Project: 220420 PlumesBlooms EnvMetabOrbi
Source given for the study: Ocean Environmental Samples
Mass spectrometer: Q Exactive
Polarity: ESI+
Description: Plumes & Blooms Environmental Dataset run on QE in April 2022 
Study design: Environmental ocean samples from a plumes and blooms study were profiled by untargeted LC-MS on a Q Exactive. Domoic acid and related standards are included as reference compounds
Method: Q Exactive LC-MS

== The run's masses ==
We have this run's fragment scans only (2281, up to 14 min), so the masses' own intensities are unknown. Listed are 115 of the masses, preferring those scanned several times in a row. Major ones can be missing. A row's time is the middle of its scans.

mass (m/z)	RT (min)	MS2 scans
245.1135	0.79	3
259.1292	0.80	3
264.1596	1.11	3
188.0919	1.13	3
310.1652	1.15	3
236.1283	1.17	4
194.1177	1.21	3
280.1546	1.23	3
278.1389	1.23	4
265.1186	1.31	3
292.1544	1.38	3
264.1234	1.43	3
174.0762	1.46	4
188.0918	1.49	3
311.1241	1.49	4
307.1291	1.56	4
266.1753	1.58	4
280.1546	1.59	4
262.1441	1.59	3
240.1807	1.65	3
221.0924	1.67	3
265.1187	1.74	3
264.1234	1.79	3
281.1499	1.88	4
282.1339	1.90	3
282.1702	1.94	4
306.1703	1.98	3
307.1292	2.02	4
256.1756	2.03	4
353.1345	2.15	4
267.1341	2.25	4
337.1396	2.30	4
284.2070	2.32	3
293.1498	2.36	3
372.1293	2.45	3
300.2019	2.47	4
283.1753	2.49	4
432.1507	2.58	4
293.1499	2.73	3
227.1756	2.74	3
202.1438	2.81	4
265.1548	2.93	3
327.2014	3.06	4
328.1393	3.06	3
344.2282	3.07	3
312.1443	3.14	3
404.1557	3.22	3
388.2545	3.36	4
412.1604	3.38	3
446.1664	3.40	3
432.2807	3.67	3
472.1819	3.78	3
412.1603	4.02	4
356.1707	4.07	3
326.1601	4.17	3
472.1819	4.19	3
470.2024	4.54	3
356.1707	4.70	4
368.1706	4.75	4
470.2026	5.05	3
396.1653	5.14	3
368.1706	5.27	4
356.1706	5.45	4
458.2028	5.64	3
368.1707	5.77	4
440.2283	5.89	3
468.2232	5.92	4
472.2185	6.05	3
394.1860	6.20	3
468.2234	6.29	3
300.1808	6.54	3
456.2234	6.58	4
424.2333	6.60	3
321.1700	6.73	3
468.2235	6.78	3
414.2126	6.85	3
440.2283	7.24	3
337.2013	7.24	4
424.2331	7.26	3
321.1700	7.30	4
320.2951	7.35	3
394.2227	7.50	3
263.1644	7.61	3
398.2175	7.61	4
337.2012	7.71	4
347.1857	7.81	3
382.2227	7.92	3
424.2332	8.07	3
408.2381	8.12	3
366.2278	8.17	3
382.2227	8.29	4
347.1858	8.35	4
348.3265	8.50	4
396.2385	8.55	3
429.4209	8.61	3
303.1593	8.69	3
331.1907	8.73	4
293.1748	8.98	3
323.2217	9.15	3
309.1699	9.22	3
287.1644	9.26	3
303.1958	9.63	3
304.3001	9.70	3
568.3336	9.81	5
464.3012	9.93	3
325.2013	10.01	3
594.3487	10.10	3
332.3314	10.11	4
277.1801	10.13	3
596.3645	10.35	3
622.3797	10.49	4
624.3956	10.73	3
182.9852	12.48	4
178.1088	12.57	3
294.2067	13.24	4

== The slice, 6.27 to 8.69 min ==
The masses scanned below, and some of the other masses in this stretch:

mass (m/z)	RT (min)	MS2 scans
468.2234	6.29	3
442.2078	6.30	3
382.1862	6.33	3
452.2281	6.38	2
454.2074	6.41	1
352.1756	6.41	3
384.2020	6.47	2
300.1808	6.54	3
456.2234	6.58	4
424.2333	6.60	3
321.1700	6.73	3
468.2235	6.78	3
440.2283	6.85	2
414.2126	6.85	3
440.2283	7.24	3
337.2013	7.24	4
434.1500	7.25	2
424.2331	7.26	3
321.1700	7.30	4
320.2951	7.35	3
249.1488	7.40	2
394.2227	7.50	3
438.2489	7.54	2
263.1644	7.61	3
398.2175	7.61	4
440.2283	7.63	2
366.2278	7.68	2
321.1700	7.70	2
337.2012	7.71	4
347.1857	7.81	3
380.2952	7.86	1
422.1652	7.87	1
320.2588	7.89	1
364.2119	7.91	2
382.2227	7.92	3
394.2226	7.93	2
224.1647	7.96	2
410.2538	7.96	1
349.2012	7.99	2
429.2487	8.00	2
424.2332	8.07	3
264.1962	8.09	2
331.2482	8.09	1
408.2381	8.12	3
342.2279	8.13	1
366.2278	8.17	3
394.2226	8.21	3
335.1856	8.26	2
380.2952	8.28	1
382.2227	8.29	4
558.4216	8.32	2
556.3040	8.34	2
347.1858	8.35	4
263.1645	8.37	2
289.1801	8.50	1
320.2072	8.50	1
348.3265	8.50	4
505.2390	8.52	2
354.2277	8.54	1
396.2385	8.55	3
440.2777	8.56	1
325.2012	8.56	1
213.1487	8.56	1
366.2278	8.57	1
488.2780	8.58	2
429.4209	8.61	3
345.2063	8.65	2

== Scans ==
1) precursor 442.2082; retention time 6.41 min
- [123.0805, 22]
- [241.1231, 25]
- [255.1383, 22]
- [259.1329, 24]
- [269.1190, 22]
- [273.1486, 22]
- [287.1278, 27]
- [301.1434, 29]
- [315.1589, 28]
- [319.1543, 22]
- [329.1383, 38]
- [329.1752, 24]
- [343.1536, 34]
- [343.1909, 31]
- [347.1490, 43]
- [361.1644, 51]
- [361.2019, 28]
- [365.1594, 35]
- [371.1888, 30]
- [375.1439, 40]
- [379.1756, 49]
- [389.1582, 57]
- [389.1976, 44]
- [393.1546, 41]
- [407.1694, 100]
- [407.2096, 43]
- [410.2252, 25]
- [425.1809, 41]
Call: C21H32NO9+; most likely C21H28O9 as [M+NH4]+. No structure assigned.
Annotated peaks:
  123.0805: C8H11O+
  241.1231: C16H17O2+
  259.1329: C16H19O3+
  273.1486: C17H21O3+
  301.1434: C18H21O4+
  315.1589: C19H23O4+
  319.1543: C18H23O5+
  329.1383: C19H21O5+
  329.1752: C20H25O4+
  343.1536: C20H23O5+
  347.1490: C19H23O6+
  361.1644: C20H25O6+
  365.1594: C19H25O7+ loss of C2H7NO2
  375.1439: C20H23O7+
  379.1756: C20H27O7+ loss of CH5NO2
  393.1546: C20H25O8+
  407.1694: C21H27O8+ loss of H2O + NH3
  425.1809: C21H29O9+ loss of NH3

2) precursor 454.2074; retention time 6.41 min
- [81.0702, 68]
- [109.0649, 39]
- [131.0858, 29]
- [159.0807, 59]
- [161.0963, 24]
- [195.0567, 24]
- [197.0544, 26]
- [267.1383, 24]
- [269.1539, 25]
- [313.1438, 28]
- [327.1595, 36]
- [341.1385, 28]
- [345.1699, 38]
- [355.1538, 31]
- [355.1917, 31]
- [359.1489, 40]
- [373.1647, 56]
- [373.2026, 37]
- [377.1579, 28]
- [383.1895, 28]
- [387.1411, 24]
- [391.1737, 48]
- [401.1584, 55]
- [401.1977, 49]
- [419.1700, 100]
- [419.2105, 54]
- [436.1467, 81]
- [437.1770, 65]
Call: C22H32NO9+; most likely C22H28O9 as [M+NH4]+. No structure assigned.
Annotated peaks:
  81.0702: C6H9+
  109.0649: C7H9O+
  131.0858: C10H11+
  159.0807: C11H11O+
  161.0963: C11H13O+
  269.1539: C18H21O2+
  313.1438: C19H21O4+
  327.1595: C20H23O4+
  341.1385: C20H21O5+
  345.1699: C20H25O5+
  355.1538: C21H23O5+
  359.1489: C20H23O6+
  373.1647: C21H25O6+
  419.1700: C22H27O8+ loss of H2O + NH3

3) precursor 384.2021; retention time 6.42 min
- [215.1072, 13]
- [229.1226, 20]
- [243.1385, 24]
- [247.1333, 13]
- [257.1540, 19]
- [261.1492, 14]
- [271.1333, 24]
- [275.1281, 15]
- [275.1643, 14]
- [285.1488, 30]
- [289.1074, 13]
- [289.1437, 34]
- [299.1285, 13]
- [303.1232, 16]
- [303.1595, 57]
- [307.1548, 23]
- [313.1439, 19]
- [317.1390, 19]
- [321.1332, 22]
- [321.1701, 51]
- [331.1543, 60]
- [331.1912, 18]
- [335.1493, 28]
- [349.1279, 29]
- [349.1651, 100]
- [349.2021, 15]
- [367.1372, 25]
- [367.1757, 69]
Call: C19H30NO7+; most likely C19H26O7 as [M+NH4]+. No structure assigned.
Annotated peaks:
  243.1385: C16H19O2+
  247.1333: C15H19O3+
  257.1540: C17H21O2+
  261.1492: C16H21O3+
  271.1333: C17H19O3+
  275.1281: C16H19O4+
  275.1643: C17H23O3+
  285.1488: C18H21O3+
  289.1074: C16H17O5+
  289.1437: C17H21O4+
  299.1285: C18H19O4+
  303.1232: C17H19O5+
  303.1595: C18H23O4+
  307.1548: C17H23O5+ loss of C2H7NO2
  313.1439: C19H21O4+
  317.1390: C18H21O5+
  321.1332: C17H21O6+
  321.1701: C18H25O5+ loss of CH5NO2
  331.1543: C19H23O5+ loss of 2 H2O + NH3
  335.1493: C18H23O6+
  349.1651: C19H25O6+ loss of H2O + NH3
  367.1757: C19H27O7+ loss of NH3

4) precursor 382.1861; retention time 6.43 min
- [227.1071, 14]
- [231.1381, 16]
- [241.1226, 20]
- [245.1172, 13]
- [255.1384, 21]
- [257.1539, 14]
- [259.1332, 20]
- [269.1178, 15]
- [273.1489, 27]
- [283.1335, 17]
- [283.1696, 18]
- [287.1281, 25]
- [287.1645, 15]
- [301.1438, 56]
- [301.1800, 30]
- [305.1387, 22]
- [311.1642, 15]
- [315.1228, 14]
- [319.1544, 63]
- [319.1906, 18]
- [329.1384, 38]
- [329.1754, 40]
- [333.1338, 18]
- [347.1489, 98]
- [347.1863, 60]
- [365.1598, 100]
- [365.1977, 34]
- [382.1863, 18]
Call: C19H28NO7+; most likely C19H24O7 as [M+NH4]+. No structure assigned.
Annotated peaks:
  231.1381: C15H19O2+
  241.1226: C16H17O2+
  245.1172: C15H17O3+
  255.1384: C17H19O2+
  257.1539: C17H21O2+
  259.1332: C16H19O3+
  269.1178: C17H17O3+
  273.1489: C17H21O3+
  283.1335: C18H19O3+
  287.1281: C17H19O4+
  287.1645: C18H23O3+ loss of CH5NO4
  301.1438: C18H21O4+
  305.1387: C17H21O5+ loss of C2H7NO2
  315.1228: C18H19O5+
  319.1544: C18H23O5+ loss of CH5NO2
  329.1384: C19H21O5+ loss of 2 H2O + NH3
  333.1338: C18H21O6+
  347.1489: C19H23O6+ loss of H2O + NH3
  365.1598: C19H25O7+ loss of NH3
  382.1863: precursor

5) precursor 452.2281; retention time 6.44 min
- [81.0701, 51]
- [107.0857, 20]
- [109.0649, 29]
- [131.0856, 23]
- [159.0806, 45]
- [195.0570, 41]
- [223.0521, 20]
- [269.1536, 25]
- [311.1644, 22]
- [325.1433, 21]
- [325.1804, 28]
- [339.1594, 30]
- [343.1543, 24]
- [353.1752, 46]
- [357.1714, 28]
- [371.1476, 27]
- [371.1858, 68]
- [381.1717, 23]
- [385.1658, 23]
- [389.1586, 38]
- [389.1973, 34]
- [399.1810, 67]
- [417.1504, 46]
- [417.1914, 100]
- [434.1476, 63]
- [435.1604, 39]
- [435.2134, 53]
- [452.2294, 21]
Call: C23H34NO8+; most likely C23H30O8 as [M+NH4]+. No structure assigned.
Annotated peaks:
  81.0701: C6H9+
  107.0857: C8H11+
  109.0649: C7H9O+
  131.0856: C10H11+
  159.0806: C11H11O+
  269.1536: C18H21O2+
  311.1644: C20H23O3+
  325.1433: C20H21O4+
  325.1804: C21H25O3+
  339.1594: C21H23O4+
  343.1543: C20H23O5+
  353.1752: C22H25O4+
  371.1858: C22H27O5+
  385.1658: C22H25O6+
  389.1973: C22H29O6+ loss of CH5NO2
  399.1810: C23H27O6+ loss of 2 H2O + NH3
  417.1914: C23H29O7+ loss of H2O + NH3
  452.2294: precursor

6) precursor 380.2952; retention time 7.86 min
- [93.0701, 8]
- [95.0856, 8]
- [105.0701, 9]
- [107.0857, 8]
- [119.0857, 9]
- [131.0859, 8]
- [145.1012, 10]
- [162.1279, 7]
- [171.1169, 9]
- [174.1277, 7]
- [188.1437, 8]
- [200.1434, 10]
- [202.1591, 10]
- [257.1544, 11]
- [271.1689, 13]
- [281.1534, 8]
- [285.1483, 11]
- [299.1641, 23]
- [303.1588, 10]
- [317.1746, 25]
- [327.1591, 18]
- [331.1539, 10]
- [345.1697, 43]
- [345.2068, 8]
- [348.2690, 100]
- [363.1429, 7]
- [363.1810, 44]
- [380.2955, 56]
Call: Ion formula probably C26H38NO+. Much of the strong signal is not assigned to this ion.

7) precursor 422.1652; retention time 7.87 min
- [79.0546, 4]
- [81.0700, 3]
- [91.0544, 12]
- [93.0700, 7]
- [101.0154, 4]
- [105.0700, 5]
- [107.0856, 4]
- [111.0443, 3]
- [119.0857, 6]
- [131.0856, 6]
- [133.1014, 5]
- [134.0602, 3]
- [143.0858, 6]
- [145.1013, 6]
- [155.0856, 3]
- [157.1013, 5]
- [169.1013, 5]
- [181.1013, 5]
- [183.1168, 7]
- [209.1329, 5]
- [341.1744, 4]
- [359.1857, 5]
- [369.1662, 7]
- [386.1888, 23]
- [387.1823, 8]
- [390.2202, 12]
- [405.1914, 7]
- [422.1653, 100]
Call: Neutral losses: HCl to 386.1888. By mass alone: 169.1013 C13H13+, 157.1013 C12H13+, 155.0856 C12H11+, 145.1013 C11H13+, 143.0858 C11H11+, 133.1014 C10H13+, 131.0856 C10H11+, 119.0857 C9H11+, 111.0443 C6H7O2+, 107.0856 C8H11+, 105.0700 C8H9+, 93.0700 C7H9+, 91.0544 C7H7+, 81.0700 C6H9+, 79.0546 C6H7+. Often a marker: 91.0544 (benzyl or tropylium); isomers are possible.

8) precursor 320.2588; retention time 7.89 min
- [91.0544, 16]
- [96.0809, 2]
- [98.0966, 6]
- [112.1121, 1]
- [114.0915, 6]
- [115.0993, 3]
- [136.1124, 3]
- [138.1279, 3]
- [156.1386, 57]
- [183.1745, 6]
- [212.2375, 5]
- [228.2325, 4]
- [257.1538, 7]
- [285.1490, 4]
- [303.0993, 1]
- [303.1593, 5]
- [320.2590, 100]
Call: C20H34NO2+; most likely C20H33NO2 as [M+H]+. No structure assigned.
Annotated peaks:
  91.0544: C7H7+
  96.0809: C6H10N+
  98.0966: C6H12N+
  114.0915: C6H12NO+
  136.1124: C9H14N+
  138.1279: C9H16N+
  156.1386: C9H18NO+
  183.1745: C12H23O+
  212.2375: C14H30N+
  228.2325: C14H30NO+ loss of C6H4O
  320.2590: precursor

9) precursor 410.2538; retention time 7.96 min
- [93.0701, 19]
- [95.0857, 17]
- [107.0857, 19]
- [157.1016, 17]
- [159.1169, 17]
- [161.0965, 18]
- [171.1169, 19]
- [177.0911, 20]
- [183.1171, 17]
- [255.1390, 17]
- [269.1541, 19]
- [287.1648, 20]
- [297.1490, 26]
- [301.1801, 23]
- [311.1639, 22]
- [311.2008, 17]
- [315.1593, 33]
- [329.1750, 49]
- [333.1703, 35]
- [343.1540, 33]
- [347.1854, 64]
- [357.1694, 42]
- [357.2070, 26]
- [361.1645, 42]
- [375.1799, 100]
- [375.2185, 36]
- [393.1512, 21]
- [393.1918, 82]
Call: C22H36NO6+; most likely C22H32O6 as [M+NH4]+. No structure assigned.
Annotated peaks:
  93.0701: C7H9+
  95.0857: C7H11+
  107.0857: C8H11+
  157.1016: C12H13+
  159.1169: C12H15+
  161.0965: C11H13O+
  171.1169: C13H15+
  177.0911: C11H13O2+
  183.1171: C14H15+
  297.1490: C19H21O3+
  301.1801: C19H25O3+
  311.1639: C20H23O3+
  311.2008: C21H27O2+
  315.1593: C19H23O4+
  329.1750: C20H25O4+
  333.1703: C19H25O5+
  347.1854: C20H27O5+
  357.2070: C22H29O4+ loss of 2 H2O + NH3

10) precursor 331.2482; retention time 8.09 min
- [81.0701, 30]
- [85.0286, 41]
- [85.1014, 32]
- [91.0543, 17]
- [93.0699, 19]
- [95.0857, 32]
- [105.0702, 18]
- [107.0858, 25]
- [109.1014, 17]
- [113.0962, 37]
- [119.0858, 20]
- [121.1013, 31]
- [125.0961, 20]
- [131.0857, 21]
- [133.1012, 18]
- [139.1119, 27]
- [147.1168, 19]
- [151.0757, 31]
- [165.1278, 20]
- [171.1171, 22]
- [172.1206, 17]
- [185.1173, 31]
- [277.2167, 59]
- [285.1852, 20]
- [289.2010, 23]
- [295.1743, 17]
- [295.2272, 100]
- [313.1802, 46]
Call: Ion formula probably C18H35O5+.
Annotated peaks:
  81.0701: C6H9+
  85.0286: C4H5O2+
  85.1014: C6H13+
  91.0543: C7H7+
  93.0699: C7H9+
  95.0857: C7H11+
  105.0702: C8H9+
  107.0858: C8H11+
  109.1014: C8H13+
  113.0962: C7H13O+
  119.0858: C9H11+
  121.1013: C9H13+
  125.0961: C8H13O+
  131.0857: C10H11+
  133.1012: C10H13+
  139.1119: C9H15O+
  147.1168: C11H15+
  151.0757: C9H11O2+
  165.1278: C11H17O+
  171.1171: C13H15+
  185.1173: C10H17O3+
  277.2167: C18H29O2+ loss of 3 H2O
  289.2010: C15H29O5+ loss of C3H6
  295.2272: C18H31O3+ loss of 2 H2O

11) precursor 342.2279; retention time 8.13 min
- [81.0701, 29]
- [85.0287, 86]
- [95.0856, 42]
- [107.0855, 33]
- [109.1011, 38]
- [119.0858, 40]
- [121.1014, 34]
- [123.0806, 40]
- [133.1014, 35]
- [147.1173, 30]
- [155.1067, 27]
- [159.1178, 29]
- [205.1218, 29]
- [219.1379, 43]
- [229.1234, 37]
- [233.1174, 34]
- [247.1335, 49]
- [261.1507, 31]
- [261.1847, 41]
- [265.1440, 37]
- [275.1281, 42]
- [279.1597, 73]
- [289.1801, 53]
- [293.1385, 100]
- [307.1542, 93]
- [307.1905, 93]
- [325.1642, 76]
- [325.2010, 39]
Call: C18H32NO5+; most likely C18H28O5 as [M+NH4]+. No structure assigned.
Annotated peaks:
  81.0701: C6H9+
  85.0287: C4H5O2+
  95.0856: C7H11+
  107.0855: C8H11+
  109.1011: C8H13+
  119.0858: C9H11+
  121.1014: C9H13+
  123.0806: C8H11O+
  133.1014: C10H13+
  147.1173: C11H15+
  155.1067: C9H15O2+
  159.1178: C12H15+
  229.1234: C15H17O2+
  247.1335: C15H19O3+
  261.1847: C17H25O2+
  265.1440: C15H21O4+
  279.1597: C16H23O4+
  289.1801: C18H25O3+ loss of 2 H2O + NH3
  307.1905: C18H27O4+ loss of H2O + NH3
  325.2010: C18H29O5+ loss of NH3

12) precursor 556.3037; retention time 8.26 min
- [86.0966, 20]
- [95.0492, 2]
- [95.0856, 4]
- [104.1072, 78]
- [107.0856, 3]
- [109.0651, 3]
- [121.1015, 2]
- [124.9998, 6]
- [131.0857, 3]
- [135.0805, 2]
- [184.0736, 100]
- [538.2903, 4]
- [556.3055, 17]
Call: C28H47NO8P+; most likely C28H46NO8P as [M+H]+. No structure assigned. Class: Glycerophospholipids.
Annotated peaks:
  86.0966: C5H12N+
  104.1072: C5H14NO+
  124.9998: C2H6O4P+
  184.0736: C5H15NO4P+
  556.3055: precursor

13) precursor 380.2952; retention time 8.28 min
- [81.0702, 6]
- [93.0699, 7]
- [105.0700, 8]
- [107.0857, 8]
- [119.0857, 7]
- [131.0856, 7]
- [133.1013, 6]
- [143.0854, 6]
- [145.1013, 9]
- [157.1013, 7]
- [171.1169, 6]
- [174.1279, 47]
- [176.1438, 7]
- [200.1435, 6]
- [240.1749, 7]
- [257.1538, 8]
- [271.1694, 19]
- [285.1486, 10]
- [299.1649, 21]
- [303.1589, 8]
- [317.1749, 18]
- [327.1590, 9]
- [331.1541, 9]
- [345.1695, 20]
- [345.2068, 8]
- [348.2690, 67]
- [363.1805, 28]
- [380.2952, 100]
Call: Ion formula probably C26H38NO+.
Annotated peaks:
  81.0702: C6H9+
  93.0699: C7H9+
  105.0700: C8H9+
  107.0857: C8H11+
  119.0857: C9H11+
  131.0856: C10H11+
  133.1013: C10H13+
  143.0854: C11H11+
  145.1013: C11H13+
  157.1013: C12H13+
  171.1169: C13H15+
  174.1279: C12H16N+
  176.1438: C12H18N+
  200.1435: C14H18N+
  240.1749: C17H22N+
  348.2690: C25H34N+ loss of CH4O
  380.2952: precursor

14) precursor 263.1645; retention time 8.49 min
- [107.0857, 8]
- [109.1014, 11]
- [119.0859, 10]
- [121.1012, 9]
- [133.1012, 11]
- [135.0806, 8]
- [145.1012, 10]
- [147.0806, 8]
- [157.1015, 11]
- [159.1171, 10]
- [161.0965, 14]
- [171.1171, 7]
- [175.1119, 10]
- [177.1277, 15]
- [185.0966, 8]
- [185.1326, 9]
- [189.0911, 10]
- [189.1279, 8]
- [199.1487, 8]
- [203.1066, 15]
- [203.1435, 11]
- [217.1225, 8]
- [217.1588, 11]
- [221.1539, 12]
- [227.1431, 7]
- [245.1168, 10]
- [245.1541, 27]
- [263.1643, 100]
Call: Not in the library, but it fragments like Damsin (C=C1C(=O)OC2C1CCC(C)C1CCC(=O)C12C) offset by +14.0157 = +CH2. Ion C16H23O3+, neutral C16H22O3. The scaffold is a hypothesis.
Annotated peaks:
  107.0857: C8H11+
  109.1014: C8H13+
  119.0859: C9H11+
  121.1012: C9H13+
  133.1012: C10H13+
  135.0806: C9H11O+
  145.1012: C11H13+
  147.0806: C10H11O+
  157.1015: C12H13+
  159.1171: C12H15+
  161.0965: C11H13O+
  171.1171: C13H15+ loss of C3H8O3
  175.1119: C12H15O+ loss of C4H8O2
  185.0966: C13H13O+
  185.1326: C14H17+ loss of C2H6O3
  189.0911: C12H13O2+ loss of C4H10O
  189.1279: C13H17O+ loss of C3H6O2
  199.1487: C15H19+ loss of CH2O2 + H2O
  203.1066: C13H15O2+ loss of C3H8O
  203.1435: C14H19O+ loss of C2H4O2
  217.1588: C15H21O+ loss of CH2O2
  227.1431: C16H19O+ loss of 2 H2O
  245.1541: C16H21O2+ loss of H2O
  263.1643: precursor

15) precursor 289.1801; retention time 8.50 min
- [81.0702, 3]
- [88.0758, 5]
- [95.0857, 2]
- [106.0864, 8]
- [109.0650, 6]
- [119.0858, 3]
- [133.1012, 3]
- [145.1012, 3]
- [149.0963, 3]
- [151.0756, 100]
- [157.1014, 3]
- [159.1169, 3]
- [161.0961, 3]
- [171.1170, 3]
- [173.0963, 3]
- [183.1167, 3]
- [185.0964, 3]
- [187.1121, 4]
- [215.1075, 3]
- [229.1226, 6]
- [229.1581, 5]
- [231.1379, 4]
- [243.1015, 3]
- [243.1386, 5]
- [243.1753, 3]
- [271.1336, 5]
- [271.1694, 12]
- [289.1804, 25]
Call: Composition C18H25O3+; not identified further.
Annotated peaks:
  109.0650: C7H9O+
  151.0756: C9H11O2+
  229.1226: C15H17O2+ loss of C3H8O
  229.1581: C16H21O+ loss of C2H4O2
  243.1386: C16H19O2+ loss of C2H6O
  271.1694: C18H23O2+ loss of H2O
  289.1804: precursor

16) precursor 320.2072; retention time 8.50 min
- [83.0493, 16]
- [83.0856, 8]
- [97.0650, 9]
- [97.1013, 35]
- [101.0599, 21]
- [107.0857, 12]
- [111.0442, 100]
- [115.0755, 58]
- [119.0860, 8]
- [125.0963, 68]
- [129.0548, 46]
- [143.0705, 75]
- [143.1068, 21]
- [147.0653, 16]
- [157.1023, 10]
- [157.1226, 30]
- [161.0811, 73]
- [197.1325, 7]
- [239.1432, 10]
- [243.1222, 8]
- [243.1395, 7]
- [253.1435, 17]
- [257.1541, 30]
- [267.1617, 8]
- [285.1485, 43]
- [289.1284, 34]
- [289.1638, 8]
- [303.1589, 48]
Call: C15H30NO6+; most likely C15H26O6 as [M+NH4]+. No structure assigned.
Annotated peaks:
  83.0493: C5H7O+
  83.0856: C6H11+
  97.0650: C6H9O+
  97.1013: C7H13+
  101.0599: C5H9O2+
  107.0857: C8H11+
  111.0442: C6H7O2+
  115.0755: C6H11O2+
  119.0860: C9H11+
  125.0963: C8H13O+
  129.0548: C6H9O3+
  143.0705: C7H11O3+
  143.1068: C8H15O2+
  147.0653: C6H11O4+
  157.1023: C12H13+
  157.1226: C9H17O2+
  161.0811: C7H13O4+
  243.1222: C12H19O5+
  253.1435: C14H21O4+

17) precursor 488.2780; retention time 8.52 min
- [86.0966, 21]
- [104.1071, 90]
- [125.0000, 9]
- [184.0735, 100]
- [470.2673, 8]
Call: Fragments are those of a lysophosphatidylcholine. Mass fits LPC 16:4, C24H42NO7P, as [M+H]+.
Annotated peaks:
  86.0966: C5H12N+
  104.1071: C5H14NO+
  125.0000: C2H6O4P+
  184.0735: C5H15NO4P+
  470.2673: C24H41NO6P+ loss of H2O

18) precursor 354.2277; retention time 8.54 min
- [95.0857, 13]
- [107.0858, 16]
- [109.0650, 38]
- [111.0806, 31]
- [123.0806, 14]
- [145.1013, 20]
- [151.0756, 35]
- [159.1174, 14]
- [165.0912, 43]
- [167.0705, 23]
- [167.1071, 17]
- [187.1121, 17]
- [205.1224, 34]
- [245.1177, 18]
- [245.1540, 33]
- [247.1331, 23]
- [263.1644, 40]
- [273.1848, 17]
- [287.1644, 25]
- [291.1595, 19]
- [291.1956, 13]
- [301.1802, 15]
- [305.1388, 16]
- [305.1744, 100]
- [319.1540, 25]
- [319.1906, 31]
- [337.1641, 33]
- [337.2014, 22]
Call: C19H32NO5+; most likely C19H28O5 as [M+NH4]+. No structure assigned.
Annotated peaks:
  95.0857: C7H11+
  107.0858: C8H11+
  109.0650: C7H9O+
  111.0806: C7H11O+
  123.0806: C8H11O+
  145.1013: C11H13+
  151.0756: C9H11O2+
  159.1174: C12H15+
  165.0912: C10H13O2+
  167.0705: C9H11O3+
  167.1071: C10H15O2+
  187.1121: C13H15O+
  205.1224: C13H17O2+
  245.1540: C16H21O2+
  263.1644: C16H23O3+ loss of C3H9NO2
  273.1848: C18H25O2+
  287.1644: C18H23O3+
  291.1595: C17H23O4+
  291.1956: C18H27O3+ loss of CH5NO2
  301.1802: C19H25O3+ loss of 2 H2O + NH3
  305.1744: C18H25O4+
  319.1906: C19H27O4+ loss of H2O + NH3
  337.2014: C19H29O5+ loss of NH3

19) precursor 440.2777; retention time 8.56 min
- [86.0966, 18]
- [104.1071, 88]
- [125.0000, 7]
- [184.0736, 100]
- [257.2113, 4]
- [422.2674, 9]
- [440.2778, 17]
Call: Level 3: LPC 12:0 | C20H42NO7P | [M+H]+. The spectrum gives chain length, not branching or attachment site.
Annotated peaks:
  86.0966: C5H12N+
  104.1071: C5H14NO+
  125.0000: C2H6O4P+
  184.0736: C5H15NO4P+
  257.2113: C15H29O3+
  422.2674: C20H41NO6P+ loss of H2O
  440.2778: precursor

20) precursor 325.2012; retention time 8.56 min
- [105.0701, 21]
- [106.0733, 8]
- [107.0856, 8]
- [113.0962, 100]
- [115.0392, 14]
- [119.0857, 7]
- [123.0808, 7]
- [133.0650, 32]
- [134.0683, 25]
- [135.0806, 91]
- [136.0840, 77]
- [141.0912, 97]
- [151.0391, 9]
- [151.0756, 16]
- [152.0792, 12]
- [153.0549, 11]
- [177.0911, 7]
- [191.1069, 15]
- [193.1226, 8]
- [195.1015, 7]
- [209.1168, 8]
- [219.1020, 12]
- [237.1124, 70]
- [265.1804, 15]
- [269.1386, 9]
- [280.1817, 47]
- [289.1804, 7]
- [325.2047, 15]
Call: Composition C18H29O5+; not identified further.
Annotated peaks:
  105.0701: C8H9+
  107.0856: C8H11+
  113.0962: C7H13O+
  115.0392: C5H7O3+
  119.0857: C9H11+
  123.0808: C8H11O+
  133.0650: C9H9O+
  135.0806: C9H11O+
  141.0912: C8H13O2+
  151.0391: C8H7O3+
  151.0756: C9H11O2+
  153.0549: C8H9O3+
  177.0911: C11H13O2+
  191.1069: C12H15O2+
  193.1226: C12H17O2+
  195.1015: C11H15O3+
  209.1168: C12H17O3+
  237.1124: C13H17O4+ loss of C5H12O
  265.1804: C16H25O3+ loss of C2H4O2
  269.1386: C14H21O5+ loss of C4H8
  289.1804: C18H25O3+ loss of 2 H2O
  325.2047: precursor

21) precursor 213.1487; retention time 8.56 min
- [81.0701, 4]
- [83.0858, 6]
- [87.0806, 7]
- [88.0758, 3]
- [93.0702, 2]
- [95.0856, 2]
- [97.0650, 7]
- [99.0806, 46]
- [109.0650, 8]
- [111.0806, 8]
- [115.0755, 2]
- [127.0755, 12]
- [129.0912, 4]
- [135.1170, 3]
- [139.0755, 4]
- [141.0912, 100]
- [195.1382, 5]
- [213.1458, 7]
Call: Composition C12H21O3+; not identified further.
Annotated peaks:
  83.0858: C6H11+
  87.0806: C5H11O+
  97.0650: C6H9O+
  99.0806: C6H11O+
  109.0650: C7H9O+
  111.0806: C7H11O+
  127.0755: C7H11O2+ loss of C5H10O
  129.0912: C7H13O2+ loss of C5H8O
  141.0912: C8H13O2+ loss of C4H8O
  195.1382: C12H19O2+ loss of H2O

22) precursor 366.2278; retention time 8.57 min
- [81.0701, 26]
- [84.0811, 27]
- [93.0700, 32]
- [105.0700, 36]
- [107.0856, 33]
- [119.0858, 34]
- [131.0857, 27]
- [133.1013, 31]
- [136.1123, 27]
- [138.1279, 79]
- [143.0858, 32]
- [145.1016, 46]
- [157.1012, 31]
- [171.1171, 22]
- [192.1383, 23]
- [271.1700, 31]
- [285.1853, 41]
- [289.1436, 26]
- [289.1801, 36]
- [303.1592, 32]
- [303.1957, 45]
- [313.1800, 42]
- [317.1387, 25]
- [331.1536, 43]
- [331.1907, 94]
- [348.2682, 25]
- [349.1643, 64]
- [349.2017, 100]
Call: Composition C20H32NO5+; not identified further.
Annotated peaks:
  81.0701: C6H9+
  93.0700: C7H9+
  105.0700: C8H9+
  107.0856: C8H11+
  119.0858: C9H11+
  131.0857: C10H11+
  133.1013: C10H13+
  143.0858: C11H11+
  145.1016: C11H13+
  157.1012: C12H13+
  171.1171: C13H15+
  192.1383: C12H18NO+
  271.1700: C18H23O2+
  285.1853: C19H25O2+
  289.1436: C17H21O4+
  289.1801: C18H25O3+ loss of C2H7NO2
  303.1592: C18H23O4+
  303.1957: C19H27O3+ loss of CH5NO2
  313.1800: C20H25O3+ loss of 2 H2O + NH3
  331.1907: C20H27O4+ loss of H2O + NH3
  349.2017: C20H29O5+ loss of NH3

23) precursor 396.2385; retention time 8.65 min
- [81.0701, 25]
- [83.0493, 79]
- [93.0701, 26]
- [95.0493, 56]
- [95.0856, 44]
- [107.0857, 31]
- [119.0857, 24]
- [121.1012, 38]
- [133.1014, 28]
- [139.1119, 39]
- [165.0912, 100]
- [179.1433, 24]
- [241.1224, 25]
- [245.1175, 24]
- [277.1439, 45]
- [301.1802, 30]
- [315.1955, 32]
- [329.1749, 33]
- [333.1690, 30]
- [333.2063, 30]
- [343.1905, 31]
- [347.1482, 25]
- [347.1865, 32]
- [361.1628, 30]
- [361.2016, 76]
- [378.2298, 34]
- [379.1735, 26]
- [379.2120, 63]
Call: Composition C21H34NO6+; not identified further.
Annotated peaks:
  81.0701: C6H9+
  83.0493: C5H7O+
  93.0701: C7H9+
  95.0493: C6H7O+
  95.0856: C7H11+
  107.0857: C8H11+
  119.0857: C9H11+
  121.1012: C9H13+
  133.1014: C10H13+
  139.1119: C9H15O+
  165.0912: C10H13O2+
  179.1433: C12H19O+
  277.1439: C16H21O4+
  301.1802: C19H25O3+
  315.1955: C20H27O3+
  329.1749: C20H25O4+
  333.1690: C19H25O5+
  333.2063: C20H29O4+ loss of CH5NO2
  343.1905: C21H27O4+ loss of 2 H2O + NH3
  347.1865: C20H27O5+
  361.2016: C21H29O5+ loss of H2O + NH3
  379.2120: C21H31O6+ loss of NH3

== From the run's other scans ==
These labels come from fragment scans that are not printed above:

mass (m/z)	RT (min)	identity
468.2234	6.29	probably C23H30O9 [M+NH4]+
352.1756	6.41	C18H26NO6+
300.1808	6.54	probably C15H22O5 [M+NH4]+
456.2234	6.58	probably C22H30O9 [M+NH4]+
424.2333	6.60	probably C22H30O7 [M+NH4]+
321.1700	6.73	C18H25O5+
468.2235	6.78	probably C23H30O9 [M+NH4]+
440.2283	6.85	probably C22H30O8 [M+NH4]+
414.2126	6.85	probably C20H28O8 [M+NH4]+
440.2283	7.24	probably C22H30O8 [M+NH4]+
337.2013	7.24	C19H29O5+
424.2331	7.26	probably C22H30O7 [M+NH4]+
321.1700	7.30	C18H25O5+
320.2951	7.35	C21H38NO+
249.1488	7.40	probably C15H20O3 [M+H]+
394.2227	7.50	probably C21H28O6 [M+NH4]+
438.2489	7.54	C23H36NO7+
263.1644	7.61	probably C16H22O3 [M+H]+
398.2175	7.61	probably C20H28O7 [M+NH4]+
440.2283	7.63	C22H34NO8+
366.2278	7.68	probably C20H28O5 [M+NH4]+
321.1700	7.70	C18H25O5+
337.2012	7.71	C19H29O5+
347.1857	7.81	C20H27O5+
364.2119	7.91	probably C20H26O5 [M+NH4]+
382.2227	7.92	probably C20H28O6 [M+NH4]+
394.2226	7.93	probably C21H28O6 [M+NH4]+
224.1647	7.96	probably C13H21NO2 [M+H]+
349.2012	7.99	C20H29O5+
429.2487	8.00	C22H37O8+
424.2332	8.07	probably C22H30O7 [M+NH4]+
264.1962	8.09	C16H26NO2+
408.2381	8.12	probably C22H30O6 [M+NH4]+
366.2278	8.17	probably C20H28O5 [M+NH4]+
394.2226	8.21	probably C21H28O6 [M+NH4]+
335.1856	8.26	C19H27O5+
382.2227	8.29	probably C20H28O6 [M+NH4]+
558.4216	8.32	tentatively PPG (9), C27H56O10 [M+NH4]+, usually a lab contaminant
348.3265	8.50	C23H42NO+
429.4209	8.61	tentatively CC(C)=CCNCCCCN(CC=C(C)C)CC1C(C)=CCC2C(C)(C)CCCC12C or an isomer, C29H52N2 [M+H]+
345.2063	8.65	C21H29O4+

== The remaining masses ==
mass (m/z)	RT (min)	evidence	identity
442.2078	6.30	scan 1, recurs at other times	probably C21H28O9 [M+NH4]+ (perhaps background, or a peak's tail)
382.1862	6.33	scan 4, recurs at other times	probably C19H24O7 [M+NH4]+ (perhaps background, or a peak's tail)
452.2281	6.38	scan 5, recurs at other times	probably C23H30O8 [M+NH4]+ (perhaps background, or a peak's tail)
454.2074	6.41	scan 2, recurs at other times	probably C22H28O9 [M+NH4]+ (perhaps background, or a peak's tail)
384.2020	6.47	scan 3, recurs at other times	probably C19H26O7 [M+NH4]+ (perhaps background, or a peak's tail)
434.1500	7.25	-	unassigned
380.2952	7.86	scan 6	tentatively C26H38NO+ (the spectrum may be mixed)
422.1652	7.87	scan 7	unassigned
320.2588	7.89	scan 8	probably C20H33NO2 [M+H]+
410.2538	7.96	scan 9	probably C22H32O6 [M+NH4]+
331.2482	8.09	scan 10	tentatively C18H35O5+
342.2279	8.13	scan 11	probably C18H28O5 [M+NH4]+
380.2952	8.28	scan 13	tentatively C26H38NO+
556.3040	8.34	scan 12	probably C28H46NO8P [M+H]+
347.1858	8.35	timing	probably [M+H-H2O]+ of the molecule that gives 382.2227 (C20H28O6)
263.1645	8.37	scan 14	C16H23O3+
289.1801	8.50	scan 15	C18H25O3+
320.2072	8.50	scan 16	probably C15H26O6 [M+NH4]+
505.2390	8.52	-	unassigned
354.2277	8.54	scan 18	probably C19H28O5 [M+NH4]+
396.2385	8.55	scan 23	C21H34NO6+
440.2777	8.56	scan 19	LPC 12:0, C20H42NO7P [M+H]+
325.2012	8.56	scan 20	C18H29O5+
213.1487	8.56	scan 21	C12H21O3+
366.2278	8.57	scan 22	C20H32NO5+
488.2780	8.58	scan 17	LPC 16:4, C24H42NO7P [M+H]+

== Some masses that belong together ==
- At 8.29 min, 2 masses probably come from one molecule, C20H28O6: 382.2227 [M+NH4]+ and 347.1858 [M+H-H2O]+.